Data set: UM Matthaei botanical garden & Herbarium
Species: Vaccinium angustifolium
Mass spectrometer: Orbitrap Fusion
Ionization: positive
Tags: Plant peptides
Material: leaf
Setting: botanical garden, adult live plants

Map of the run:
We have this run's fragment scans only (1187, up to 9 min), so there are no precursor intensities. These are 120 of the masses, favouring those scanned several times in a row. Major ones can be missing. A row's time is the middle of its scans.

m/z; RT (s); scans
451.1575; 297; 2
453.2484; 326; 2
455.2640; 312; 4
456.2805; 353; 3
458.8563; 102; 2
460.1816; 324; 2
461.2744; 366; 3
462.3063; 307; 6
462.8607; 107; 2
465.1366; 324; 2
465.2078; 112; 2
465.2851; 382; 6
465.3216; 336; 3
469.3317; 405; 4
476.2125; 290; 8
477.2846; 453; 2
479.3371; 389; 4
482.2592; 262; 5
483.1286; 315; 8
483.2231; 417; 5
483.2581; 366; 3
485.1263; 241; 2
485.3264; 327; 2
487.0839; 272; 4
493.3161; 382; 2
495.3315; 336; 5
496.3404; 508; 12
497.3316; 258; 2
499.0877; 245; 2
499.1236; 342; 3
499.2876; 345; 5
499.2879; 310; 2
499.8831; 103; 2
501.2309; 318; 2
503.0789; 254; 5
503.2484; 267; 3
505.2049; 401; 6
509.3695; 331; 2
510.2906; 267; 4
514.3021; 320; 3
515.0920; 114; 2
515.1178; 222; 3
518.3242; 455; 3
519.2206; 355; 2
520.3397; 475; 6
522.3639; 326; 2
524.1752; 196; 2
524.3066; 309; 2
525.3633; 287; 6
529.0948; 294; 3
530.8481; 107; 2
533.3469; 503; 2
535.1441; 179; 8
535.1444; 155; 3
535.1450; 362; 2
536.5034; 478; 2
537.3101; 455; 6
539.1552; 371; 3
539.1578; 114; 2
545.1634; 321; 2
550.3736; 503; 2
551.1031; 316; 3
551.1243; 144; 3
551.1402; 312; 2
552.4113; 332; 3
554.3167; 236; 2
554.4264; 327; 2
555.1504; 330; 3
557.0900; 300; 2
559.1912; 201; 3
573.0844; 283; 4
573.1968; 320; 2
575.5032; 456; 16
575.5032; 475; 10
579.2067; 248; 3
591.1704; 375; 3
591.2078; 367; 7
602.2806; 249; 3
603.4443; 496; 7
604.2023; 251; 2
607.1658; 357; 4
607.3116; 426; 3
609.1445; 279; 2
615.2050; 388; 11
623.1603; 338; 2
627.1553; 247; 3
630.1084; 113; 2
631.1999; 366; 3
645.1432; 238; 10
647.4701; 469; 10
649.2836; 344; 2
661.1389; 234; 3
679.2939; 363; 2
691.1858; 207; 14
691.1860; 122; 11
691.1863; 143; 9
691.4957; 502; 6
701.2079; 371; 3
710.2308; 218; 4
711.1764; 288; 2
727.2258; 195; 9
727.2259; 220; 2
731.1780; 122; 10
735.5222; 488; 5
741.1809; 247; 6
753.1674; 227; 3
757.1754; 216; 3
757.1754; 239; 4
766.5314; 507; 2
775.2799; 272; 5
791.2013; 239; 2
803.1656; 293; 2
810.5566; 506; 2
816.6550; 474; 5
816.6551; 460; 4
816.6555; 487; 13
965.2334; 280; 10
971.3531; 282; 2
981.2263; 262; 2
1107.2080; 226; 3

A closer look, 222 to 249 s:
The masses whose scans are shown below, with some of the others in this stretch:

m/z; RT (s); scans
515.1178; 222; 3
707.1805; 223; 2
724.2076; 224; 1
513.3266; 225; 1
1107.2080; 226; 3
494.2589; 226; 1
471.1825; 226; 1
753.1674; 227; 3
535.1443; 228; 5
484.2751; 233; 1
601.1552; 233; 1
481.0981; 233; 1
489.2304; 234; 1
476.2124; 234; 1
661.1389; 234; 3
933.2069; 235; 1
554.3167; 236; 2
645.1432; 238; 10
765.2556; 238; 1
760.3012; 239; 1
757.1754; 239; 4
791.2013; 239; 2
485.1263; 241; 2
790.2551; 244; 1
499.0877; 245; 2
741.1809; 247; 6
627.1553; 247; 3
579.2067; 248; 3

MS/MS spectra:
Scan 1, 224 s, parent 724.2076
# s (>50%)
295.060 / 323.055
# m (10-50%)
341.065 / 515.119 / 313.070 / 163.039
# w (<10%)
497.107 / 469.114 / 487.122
Likely formula C32H34O18 ([M+NH4]+, ion C32H38NO18+). (p = 0.95).
Possible structures for C32H34O18 [M+NH4]+ (probability): O=C(OC1CC(O)(C(=O)O)CC(O)C1O)C1=Cc2cc(O)c(O)cc2C(c2ccc(O)c(O)c2)C1C(=O)OC1CC(O)(C(=O)O)CC(O)C1O: 23% | O=C(C=Cc1ccc(O)c2c1C(C(=O)OC1CC(O)(C(=O)O)CC(O)C1O)C(c1ccc(O)c(O)c1)O2)OC1CC(O)(C(=O)O)CC(O)C1O: 13% | O=C(C=Cc1cc(O)c2c(c1)C(C(=O)OC1CC(O)(C(=O)O)CC(O)C1O)C(c1ccc(O)c(O)c1)O2)OC1CC(O)(C(=O)O)CC(O)C1O: 12% | O=C(C=Cc1cc(O)c(O)cc1-c1cc(O)c(O)cc1C=CC(=O)OC1CC(O)(C(=O)O)CC(O)C1O)OC1CC(O)(C(=O)O)CC(O)C1O: 6% | not listed: 46%
Peaks: 163.039 C9H7O3+ | 295.060 C17H11O5+ | 313.070 C17H13O6+ | 323.055 C18H11O6+ | 341.065 C18H13O7+ | 497.107 C25H21O11+ | 515.119 C25H23O12+

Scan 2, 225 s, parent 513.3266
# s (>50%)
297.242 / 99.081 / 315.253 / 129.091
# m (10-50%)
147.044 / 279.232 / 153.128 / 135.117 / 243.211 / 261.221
Small ions: 135.117 C10H15+, 99.081 C6H11O+.

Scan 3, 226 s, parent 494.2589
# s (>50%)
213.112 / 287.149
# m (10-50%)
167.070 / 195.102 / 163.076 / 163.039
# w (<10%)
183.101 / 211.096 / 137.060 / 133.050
Likely formula C22H36O11 ([M+NH4]+, ion C22H40NO11+). (p = 0.75).
Peaks: 133.050 C5H9O4+ | 137.060 C8H9O2+ | 163.039 C9H7O3+ | 163.076 C10H11O2+ | 167.070 C9H11O3+ | 183.101 C10H15O3+ | 195.102 C11H15O3+ | 211.096 C11H15O4+ | 213.112 C11H17O4+ | 287.149 C14H23O6+

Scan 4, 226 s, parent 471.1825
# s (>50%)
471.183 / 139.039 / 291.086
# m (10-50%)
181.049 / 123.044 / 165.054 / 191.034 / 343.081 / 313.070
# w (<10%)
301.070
Ion formula probably C20H32NaO11+. This ion alone may not settle the call. (p = 0.56).
Peaks: 123.044 C7H7O2+ | 139.039 C7H7O3+ | 165.054 C9H9O3+ | 181.049 C9H9O4+ | 191.034 C10H7O4+ | 291.086 C13H16NaO6+ | 471.183 C20H32NaO11+ precursor

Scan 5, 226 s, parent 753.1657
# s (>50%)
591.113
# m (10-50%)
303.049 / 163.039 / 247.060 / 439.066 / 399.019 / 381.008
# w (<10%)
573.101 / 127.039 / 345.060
Ion formula C36H33O18+; adduct and structure open. (p = 0.98). Likely class: Flavonoids.
Peaks: 127.039 C6H7O3+ | 163.039 C9H7O3+ | 247.060 C13H11O5+ | 303.049 C15H11O7+ | 345.060 C17H13O8+ | 381.008 C15H9O12+ | 399.019 C15H11O13+ | 439.066 C22H15O10+ | 573.101 C30H21O12+ | 591.113 C30H23O13+

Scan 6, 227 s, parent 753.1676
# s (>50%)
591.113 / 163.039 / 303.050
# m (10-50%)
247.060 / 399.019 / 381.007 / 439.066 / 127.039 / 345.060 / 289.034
Ion formula C36H33O18+; adduct and structure open. (p = 0.98). Likely class: Flavonoids.
Peaks: 127.039 C6H7O3+ | 163.039 C9H7O3+ | 247.060 C13H11O5+ | 289.034 C14H9O7+ | 303.050 C15H11O7+ | 345.060 C17H13O8+ | 399.019 C15H11O13+ | 439.066 C22H15O10+ | 591.113 C30H23O13+

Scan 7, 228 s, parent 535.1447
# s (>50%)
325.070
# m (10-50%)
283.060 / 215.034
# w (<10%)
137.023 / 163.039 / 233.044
Likely formula C25H26O13 ([M+H]+, ion C25H27O13+). (p = 0.92). Likely class: Coumarinolignans. A better scan would help confirm this.
Peaks: 137.023 C7H5O3+ | 163.039 C9H7O3+ | 215.034 C12H7O4+ | 283.060 C16H11O5+ | 325.070 C18H13O6+

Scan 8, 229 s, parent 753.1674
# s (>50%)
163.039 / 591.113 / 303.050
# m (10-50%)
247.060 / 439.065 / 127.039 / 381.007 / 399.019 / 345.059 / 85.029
Ion formula C36H33O18+; adduct and structure open. (p = 0.98). Likely class: Flavonoids.
Peaks: 85.029 C4H5O2+ | 127.039 C6H7O3+ | 163.039 C9H7O3+ | 247.060 C13H11O5+ | 303.050 C15H11O7+ | 345.059 C17H13O8+ | 399.019 C15H11O13+ | 439.065 C22H15O10+ | 591.113 C30H23O13+

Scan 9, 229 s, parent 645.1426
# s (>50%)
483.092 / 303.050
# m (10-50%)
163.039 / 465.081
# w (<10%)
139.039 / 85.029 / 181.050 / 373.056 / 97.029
Likely formula C30H28O16 ([M+H]+, ion C30H29O16+). (p = 0.89).
Peaks: 85.029 C4H5O2+ | 139.039 C7H7O3+ | 163.039 C9H7O3+ | 303.050 C15H11O7+ | 465.081 C24H17O10+ | 483.092 C24H19O11+

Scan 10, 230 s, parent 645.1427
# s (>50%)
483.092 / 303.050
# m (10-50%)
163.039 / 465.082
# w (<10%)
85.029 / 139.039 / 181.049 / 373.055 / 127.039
Likely formula C30H28O16 ([M+H]+, ion C30H29O16+). (p = 0.89).
Peaks: 85.029 C4H5O2+ | 139.039 C7H7O3+ | 163.039 C9H7O3+ | 181.049 C9H9O4+ | 303.050 C15H11O7+ | 373.055 C18H13O9+ | 465.082 C24H17O10+ | 483.092 C24H19O11+

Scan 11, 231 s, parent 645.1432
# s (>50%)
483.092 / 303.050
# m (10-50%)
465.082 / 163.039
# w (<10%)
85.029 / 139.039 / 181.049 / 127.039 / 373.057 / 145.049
Likely formula C30H28O16 ([M+H]+, ion C30H29O16+). (p = 0.89).
Peaks: 85.029 C4H5O2+ | 127.039 C6H7O3+ | 139.039 C7H7O3+ | 163.039 C9H7O3+ | 181.049 C9H9O4+ | 303.050 C15H11O7+ | 465.082 C24H17O10+ | 483.092 C24H19O11+

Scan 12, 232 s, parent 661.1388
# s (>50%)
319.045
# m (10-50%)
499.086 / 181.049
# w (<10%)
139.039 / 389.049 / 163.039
Likely formula C30H28O17 ([M+H]+, ion C30H29O17+). (p = 0.96).
Peaks: 139.039 C7H7O3+ | 163.039 C9H7O3+ | 181.049 C9H9O4+ | 319.045 C15H11O8+ | 389.049 C18H13O10+ | 499.086 C24H19O12+

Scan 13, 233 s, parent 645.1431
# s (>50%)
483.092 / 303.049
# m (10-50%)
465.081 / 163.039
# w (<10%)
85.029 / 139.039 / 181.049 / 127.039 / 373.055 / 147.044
Likely formula C30H28O16 ([M+H]+, ion C30H29O16+). (p = 0.89).
Peaks: 85.029 C4H5O2+ | 139.039 C7H7O3+ | 163.039 C9H7O3+ | 303.049 C15H11O7+ | 465.081 C24H17O10+ | 483.092 C24H19O11+

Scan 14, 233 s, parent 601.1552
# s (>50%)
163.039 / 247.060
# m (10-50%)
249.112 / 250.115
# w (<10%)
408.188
Ion formula probably C29H29O14+. (p = 0.61).
Possible structures for C29H28O14 [M+H]+ (probability): O=C(O)CCC(=O)C1CC(OC(=O)C=Cc2ccc(O)c(O)c2)(C(=O)O)CC(OC(=O)C=Cc2ccc(O)c(O)c2)C1O: 12% | not listed: 88%
Peaks: 163.039 C9H7O3+ | 247.060 C13H11O5+ | 249.112 C14H17O4+

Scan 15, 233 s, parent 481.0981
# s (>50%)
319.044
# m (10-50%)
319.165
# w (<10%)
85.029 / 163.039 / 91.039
Likely formula C21H20O13 ([M+H]+, ion C21H21O13+). (p = 1.00).
Possible structures for C21H20O13 [M+H]+ (probability): Myricetin-3-O-galactoside, O=c1c(OC2OC(CO)C(O)C(O)C2O)c(-c2cc(O)c(O)c(O)c2)oc2cc(O)cc(O)c12: 30% | Gossypetin 3-glucoside, O=c1c(OC2OC(CO)C(O)C(O)C2O)c(-c2ccc(O)c(O)c2)oc2c(O)c(O)cc(O)c12: 3% | not listed: 67%
Peaks: 85.029 C4H5O2+ | 91.039 C3H7O3+ | 163.039 C9H7O3+ | 319.044 C15H11O8+

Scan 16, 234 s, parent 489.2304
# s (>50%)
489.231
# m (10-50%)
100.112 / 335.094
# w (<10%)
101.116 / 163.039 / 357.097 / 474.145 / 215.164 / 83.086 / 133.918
Small ions: 100.112 C6H14N+, 83.086 C6H11+.

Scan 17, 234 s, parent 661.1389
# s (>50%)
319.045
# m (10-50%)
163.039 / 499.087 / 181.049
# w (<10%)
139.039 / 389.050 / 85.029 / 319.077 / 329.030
Likely formula C30H28O17 ([M+H]+, ion C30H29O17+). (p = 0.96).
Peaks: 85.029 C4H5O2+ | 139.039 C7H7O3+ | 163.039 C9H7O3+ | 181.049 C9H9O4+ | 319.045 C15H11O8+ | 389.050 C18H13O10+ | 499.087 C24H19O12+

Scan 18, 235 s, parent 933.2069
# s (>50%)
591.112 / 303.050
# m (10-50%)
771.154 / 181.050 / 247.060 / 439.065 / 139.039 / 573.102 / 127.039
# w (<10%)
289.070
Losses from the precursor: C6H10O5 to 771.154.

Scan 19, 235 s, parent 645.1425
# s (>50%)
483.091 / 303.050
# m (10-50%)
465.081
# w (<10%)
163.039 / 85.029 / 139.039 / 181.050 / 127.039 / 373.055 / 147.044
Likely formula C30H28O16 ([M+H]+, ion C30H29O16+). (p = 0.89).
Peaks: 85.029 C4H5O2+ | 127.039 C6H7O3+ | 139.039 C7H7O3+ | 163.039 C9H7O3+ | 181.050 C9H9O4+ | 303.050 C15H11O7+ | 465.081 C24H17O10+ | 483.091 C24H19O11+

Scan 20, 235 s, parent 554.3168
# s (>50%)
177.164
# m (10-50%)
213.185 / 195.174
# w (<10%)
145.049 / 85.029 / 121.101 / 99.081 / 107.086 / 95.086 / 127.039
Likely formula C25H44O12 ([M+NH4]+, ion C25H48NO12+). (p = 0.99).
Peaks: 85.029 C4H5O2+ | 95.086 C7H11+ | 99.081 C6H11O+ | 107.086 C8H11+ | 121.101 C9H13+ | 145.049 C6H9O4+ | 177.164 C13H21+ | 195.174 C13H23O+ | 213.185 C13H25O2+

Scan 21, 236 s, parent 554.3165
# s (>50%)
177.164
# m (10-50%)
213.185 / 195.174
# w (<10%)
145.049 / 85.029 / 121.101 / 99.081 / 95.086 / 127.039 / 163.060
Likely formula C25H44O12 ([M+NH4]+, ion C25H48NO12+). (p = 0.99).
Peaks: 85.029 C4H5O2+ | 95.086 C7H11+ | 99.081 C6H11O+ | 121.101 C9H13+ | 145.049 C6H9O4+ | 177.164 C13H21+ | 195.174 C13H23O+ | 213.185 C13H25O2+

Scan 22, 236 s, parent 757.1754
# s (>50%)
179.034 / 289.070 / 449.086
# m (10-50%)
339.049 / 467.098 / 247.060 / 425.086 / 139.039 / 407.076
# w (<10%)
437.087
Likely formula C39H32O16 ([M+H]+, ion C39H33O16+). (p = 0.98). Likely class: Flavonoids.
Peaks: 139.039 C7H7O3+ | 179.034 C9H7O4+ | 247.060 C13H11O5+ | 289.070 C15H13O6+ | 339.049 C18H11O7+ | 407.076 C22H15O8+ | 425.086 C22H17O9+ | 437.087 C23H17O9+ | 449.086 C24H17O9+ | 467.098 C24H19O10+

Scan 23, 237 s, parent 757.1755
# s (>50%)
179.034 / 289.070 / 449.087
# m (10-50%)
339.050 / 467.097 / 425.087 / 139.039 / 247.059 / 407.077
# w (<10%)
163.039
Likely formula C39H32O16 ([M+H]+, ion C39H33O16+). (p = 0.98). Likely class: Flavonoids.
Peaks: 139.039 C7H7O3+ | 163.039 C9H7O3+ | 179.034 C9H7O4+ | 247.059 C13H11O5+ | 289.070 C15H13O6+ | 339.050 C18H11O7+ | 407.077 C22H15O8+ | 425.087 C22H17O9+ | 449.087 C24H17O9+ | 467.097 C24H19O10+

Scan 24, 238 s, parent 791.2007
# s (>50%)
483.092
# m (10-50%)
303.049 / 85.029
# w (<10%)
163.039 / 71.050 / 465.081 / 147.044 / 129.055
Likely formula C36H38O20 ([M+H]+, ion C36H39O20+). (p = 0.75).
Peaks: 71.050 C4H7O+ | 85.029 C4H5O2+ | 147.044 C9H7O2+ | 163.039 C9H7O3+ | 303.049 C15H11O7+ | 465.081 C24H17O10+ | 483.092 C24H19O11+

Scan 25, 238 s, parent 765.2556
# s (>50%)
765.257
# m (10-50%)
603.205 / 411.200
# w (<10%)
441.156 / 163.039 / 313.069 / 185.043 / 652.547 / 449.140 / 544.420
Tentatively Eleutheroside E, COc1cc(C2OCC3C(c4cc(OC)c(OC5OC(CO)C(O)C(O)C5O)c(OC)c4)OCC23)cc(OC)c1OC1OC(CO)C(O)C(O)C1O or a related isomer (C34H46O18, [M+Na]+). (p = 0.66).
Peaks: 163.039 C9H7O3+ | 185.043 C6H10NaO5+ | 313.069 C15H14NaO6+ | 441.156 C24H25O8+ | 449.140 C20H26NaO10+ | 603.205 C28H36NaO13+ | 765.257 C34H46NaO18+ precursor

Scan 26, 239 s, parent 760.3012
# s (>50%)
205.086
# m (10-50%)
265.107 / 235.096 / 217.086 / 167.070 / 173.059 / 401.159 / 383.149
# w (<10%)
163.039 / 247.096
Appears at about the same time as scan 25, and together they fit one molecule, C34H46O18, as [M+Na]+ there and [M+NH4]+ here. Eleutheroside E, C34H46O18, [M+NH4]+, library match (level 2). SMILES COc1cc(C2OCC3C(c4cc(OC)c(OC5OC(CO)C(O)C(O)C5O)c(OC)c4)OCC23)cc(OC)c1OC1OC(CO)C(O)C(O)C1O A positional isomer or stereoisomer could give the same spectrum. (Lignans, neolignans and related compounds > Lignan glycosides).
Peaks: 167.070 C9H11O3+ | 173.059 C11H9O2+ | 205.086 C12H13O3+ | 217.086 C13H13O3+ | 235.096 C13H15O4+ | 247.096 C14H15O4+ | 265.107 C14H17O5+ | 383.149 C22H23O6+ | 401.159 C22H25O7+

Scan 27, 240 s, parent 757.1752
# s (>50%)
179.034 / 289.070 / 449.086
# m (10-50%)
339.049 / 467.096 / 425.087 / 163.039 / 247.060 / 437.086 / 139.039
Likely formula C39H32O16 ([M+H]+, ion C39H33O16+). (p = 0.98). Likely class: Flavonoids.
Peaks: 139.039 C7H7O3+ | 163.039 C9H7O3+ | 179.034 C9H7O4+ | 247.060 C13H11O5+ | 289.070 C15H13O6+ | 339.049 C18H11O7+ | 425.087 C22H17O9+ | 437.086 C23H17O9+ | 449.086 C24H17O9+ | 467.096 C24H19O10+

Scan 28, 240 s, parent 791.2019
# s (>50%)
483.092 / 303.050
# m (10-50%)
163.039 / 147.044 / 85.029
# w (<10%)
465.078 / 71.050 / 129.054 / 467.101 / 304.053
Likely formula C36H38O20 ([M+H]+, ion C36H39O20+). (p = 0.73).
Peaks: 71.050 C4H7O+ | 85.029 C4H5O2+ | 129.054 C6H9O3+ | 147.044 C9H7O2+ | 163.039 C9H7O3+ | 303.050 C15H11O7+ | 467.101 C24H19O10+ | 483.092 C24H19O11+

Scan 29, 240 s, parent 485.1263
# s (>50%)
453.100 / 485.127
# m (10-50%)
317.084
Likely formula C19H26O13 ([M+Na]+, ion C19H26NaO13+). (p = 0.96).
Peaks: 317.084 C11H18NaO9+ | 453.100 C18H22NaO12+ (loss of CH4O) | 485.127 C19H26NaO13+ precursor

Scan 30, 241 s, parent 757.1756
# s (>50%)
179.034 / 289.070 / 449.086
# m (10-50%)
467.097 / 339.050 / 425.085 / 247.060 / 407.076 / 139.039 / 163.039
Likely formula C39H32O16 ([M+H]+, ion C39H33O16+). (p = 0.98). Likely class: Flavonoids.
Peaks: 139.039 C7H7O3+ | 163.039 C9H7O3+ | 179.034 C9H7O4+ | 247.060 C13H11O5+ | 289.070 C15H13O6+ | 339.050 C18H11O7+ | 407.076 C22H15O8+ | 449.086 C24H17O9+ | 467.097 C24H19O10+

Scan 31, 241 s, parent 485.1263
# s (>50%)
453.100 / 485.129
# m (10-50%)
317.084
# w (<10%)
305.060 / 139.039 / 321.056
Likely formula C19H26O13 ([M+Na]+, ion C19H26NaO13+). (p = 0.95).
Peaks: 317.084 C11H18NaO9+ | 453.100 C18H22NaO12+ (loss of CH4O) | 485.129 C19H26NaO13+ precursor

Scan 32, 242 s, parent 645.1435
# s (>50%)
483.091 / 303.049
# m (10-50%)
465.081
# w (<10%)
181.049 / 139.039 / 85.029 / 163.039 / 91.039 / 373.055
Likely formula C30H28O16 ([M+H]+, ion C30H29O16+). (p = 0.89).
Peaks: 85.029 C4H5O2+ | 91.039 C3H7O3+ | 139.039 C7H7O3+ | 163.039 C9H7O3+ | 181.049 C9H9O4+ | 303.049 C15H11O7+ | 465.081 C24H17O10+ | 483.091 C24H19O11+

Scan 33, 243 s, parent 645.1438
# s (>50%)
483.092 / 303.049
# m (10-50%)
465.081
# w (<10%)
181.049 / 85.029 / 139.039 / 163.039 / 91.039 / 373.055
Likely formula C30H28O16 ([M+H]+, ion C30H29O16+). (p = 0.89).
Peaks: 85.029 C4H5O2+ | 139.039 C7H7O3+ | 163.039 C9H7O3+ | 181.049 C9H9O4+ | 303.049 C15H11O7+ | 465.081 C24H17O10+ | 483.092 C24H19O11+

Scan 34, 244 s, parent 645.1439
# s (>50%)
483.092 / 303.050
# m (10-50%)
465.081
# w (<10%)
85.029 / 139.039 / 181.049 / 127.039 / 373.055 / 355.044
Likely formula C30H28O16 ([M+H]+, ion C30H29O16+). (p = 0.89).
Peaks: 85.029 C4H5O2+ | 139.039 C7H7O3+ | 181.049 C9H9O4+ | 303.050 C15H11O7+ | 465.081 C24H17O10+ | 483.092 C24H19O11+

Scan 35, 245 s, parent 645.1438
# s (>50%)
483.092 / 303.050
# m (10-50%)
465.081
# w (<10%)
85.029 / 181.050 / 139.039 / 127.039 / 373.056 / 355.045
Likely formula C30H28O16 ([M+H]+, ion C30H29O16+). (p = 0.89).
Peaks: 85.029 C4H5O2+ | 127.039 C6H7O3+ | 139.039 C7H7O3+ | 181.050 C9H9O4+ | 303.050 C15H11O7+ | 465.081 C24H17O10+ | 483.092 C24H19O11+

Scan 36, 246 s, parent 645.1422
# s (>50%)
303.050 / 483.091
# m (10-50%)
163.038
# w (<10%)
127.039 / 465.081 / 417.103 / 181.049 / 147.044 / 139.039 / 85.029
Likely formula C30H28O16 ([M+H]+, ion C30H29O16+). (p = 0.87).
Peaks: 85.029 C4H5O2+ | 127.039 C6H7O3+ | 139.039 C7H7O3+ | 147.044 C9H7O2+ | 163.038 C9H7O3+ | 181.049 C9H9O4+ | 303.050 C15H11O7+ | 417.103 C17H21O12+ | 465.081 C24H17O10+ | 483.091 C24H19O11+

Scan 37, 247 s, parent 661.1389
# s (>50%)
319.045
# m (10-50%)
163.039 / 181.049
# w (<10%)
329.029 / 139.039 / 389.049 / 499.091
Likely formula C30H28O17 ([M+H]+, ion C30H29O17+). (p = 0.96).
Peaks: 139.039 C7H7O3+ | 163.039 C9H7O3+ | 181.049 C9H9O4+ | 319.045 C15H11O8+ | 329.029 C16H9O8+ | 389.049 C18H13O10+

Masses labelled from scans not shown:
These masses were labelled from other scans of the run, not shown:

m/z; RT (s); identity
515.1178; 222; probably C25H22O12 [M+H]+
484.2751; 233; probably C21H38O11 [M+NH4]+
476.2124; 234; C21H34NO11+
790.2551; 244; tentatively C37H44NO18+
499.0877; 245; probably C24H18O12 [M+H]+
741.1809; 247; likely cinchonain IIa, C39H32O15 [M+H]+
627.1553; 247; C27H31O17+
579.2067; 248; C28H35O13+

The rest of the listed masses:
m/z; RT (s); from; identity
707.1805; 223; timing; probably [M+H]+ of the molecule that gives 724.2076 (C32H34O18)
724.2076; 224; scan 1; probably C32H34O18 [M+NH4]+
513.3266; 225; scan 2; unassigned
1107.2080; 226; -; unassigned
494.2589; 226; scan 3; probably C22H36O11 [M+NH4]+
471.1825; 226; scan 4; tentatively C20H32NaO11+
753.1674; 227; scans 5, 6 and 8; C36H33O18+
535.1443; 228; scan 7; probably C25H26O13 [M+H]+
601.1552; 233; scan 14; tentatively C29H29O14+
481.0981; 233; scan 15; probably C21H20O13 [M+H]+
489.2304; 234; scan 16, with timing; probably [M+Na]+ of the molecule that gives 484.2751 (C21H38O11)
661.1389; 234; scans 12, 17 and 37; probably C30H28O17 [M+H]+
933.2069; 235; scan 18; unassigned
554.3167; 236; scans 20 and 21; probably C25H44O12 [M+NH4]+
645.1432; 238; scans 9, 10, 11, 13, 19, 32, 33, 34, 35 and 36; probably C30H28O16 [M+H]+
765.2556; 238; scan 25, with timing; probably [M+Na]+ of the molecule that gives 760.3012 (putatively Eleutheroside E or an isomer)
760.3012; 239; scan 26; putatively Eleutheroside E or an isomer, C34H46O18 [M+NH4]+
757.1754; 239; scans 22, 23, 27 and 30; probably C39H32O16 [M+H]+
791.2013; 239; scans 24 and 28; probably C36H38O20 [M+H]+
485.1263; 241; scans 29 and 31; probably C19H26O13 [M+Na]+

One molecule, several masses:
- At 224 s, 2 masses probably come from one molecule, C32H34O18: 724.2076 [M+NH4]+ and 707.1805 [M+H]+.
- At 233 s, 2 masses probably come from one molecule, C21H38O11: 484.2751 [M+NH4]+ and 489.2304 [M+Na]+.
- At 239 s, 2 masses probably come from one molecule, putatively Eleutheroside E or an isomer (C34H46O18): 760.3012 [M+NH4]+ and 765.2556 [M+Na]+.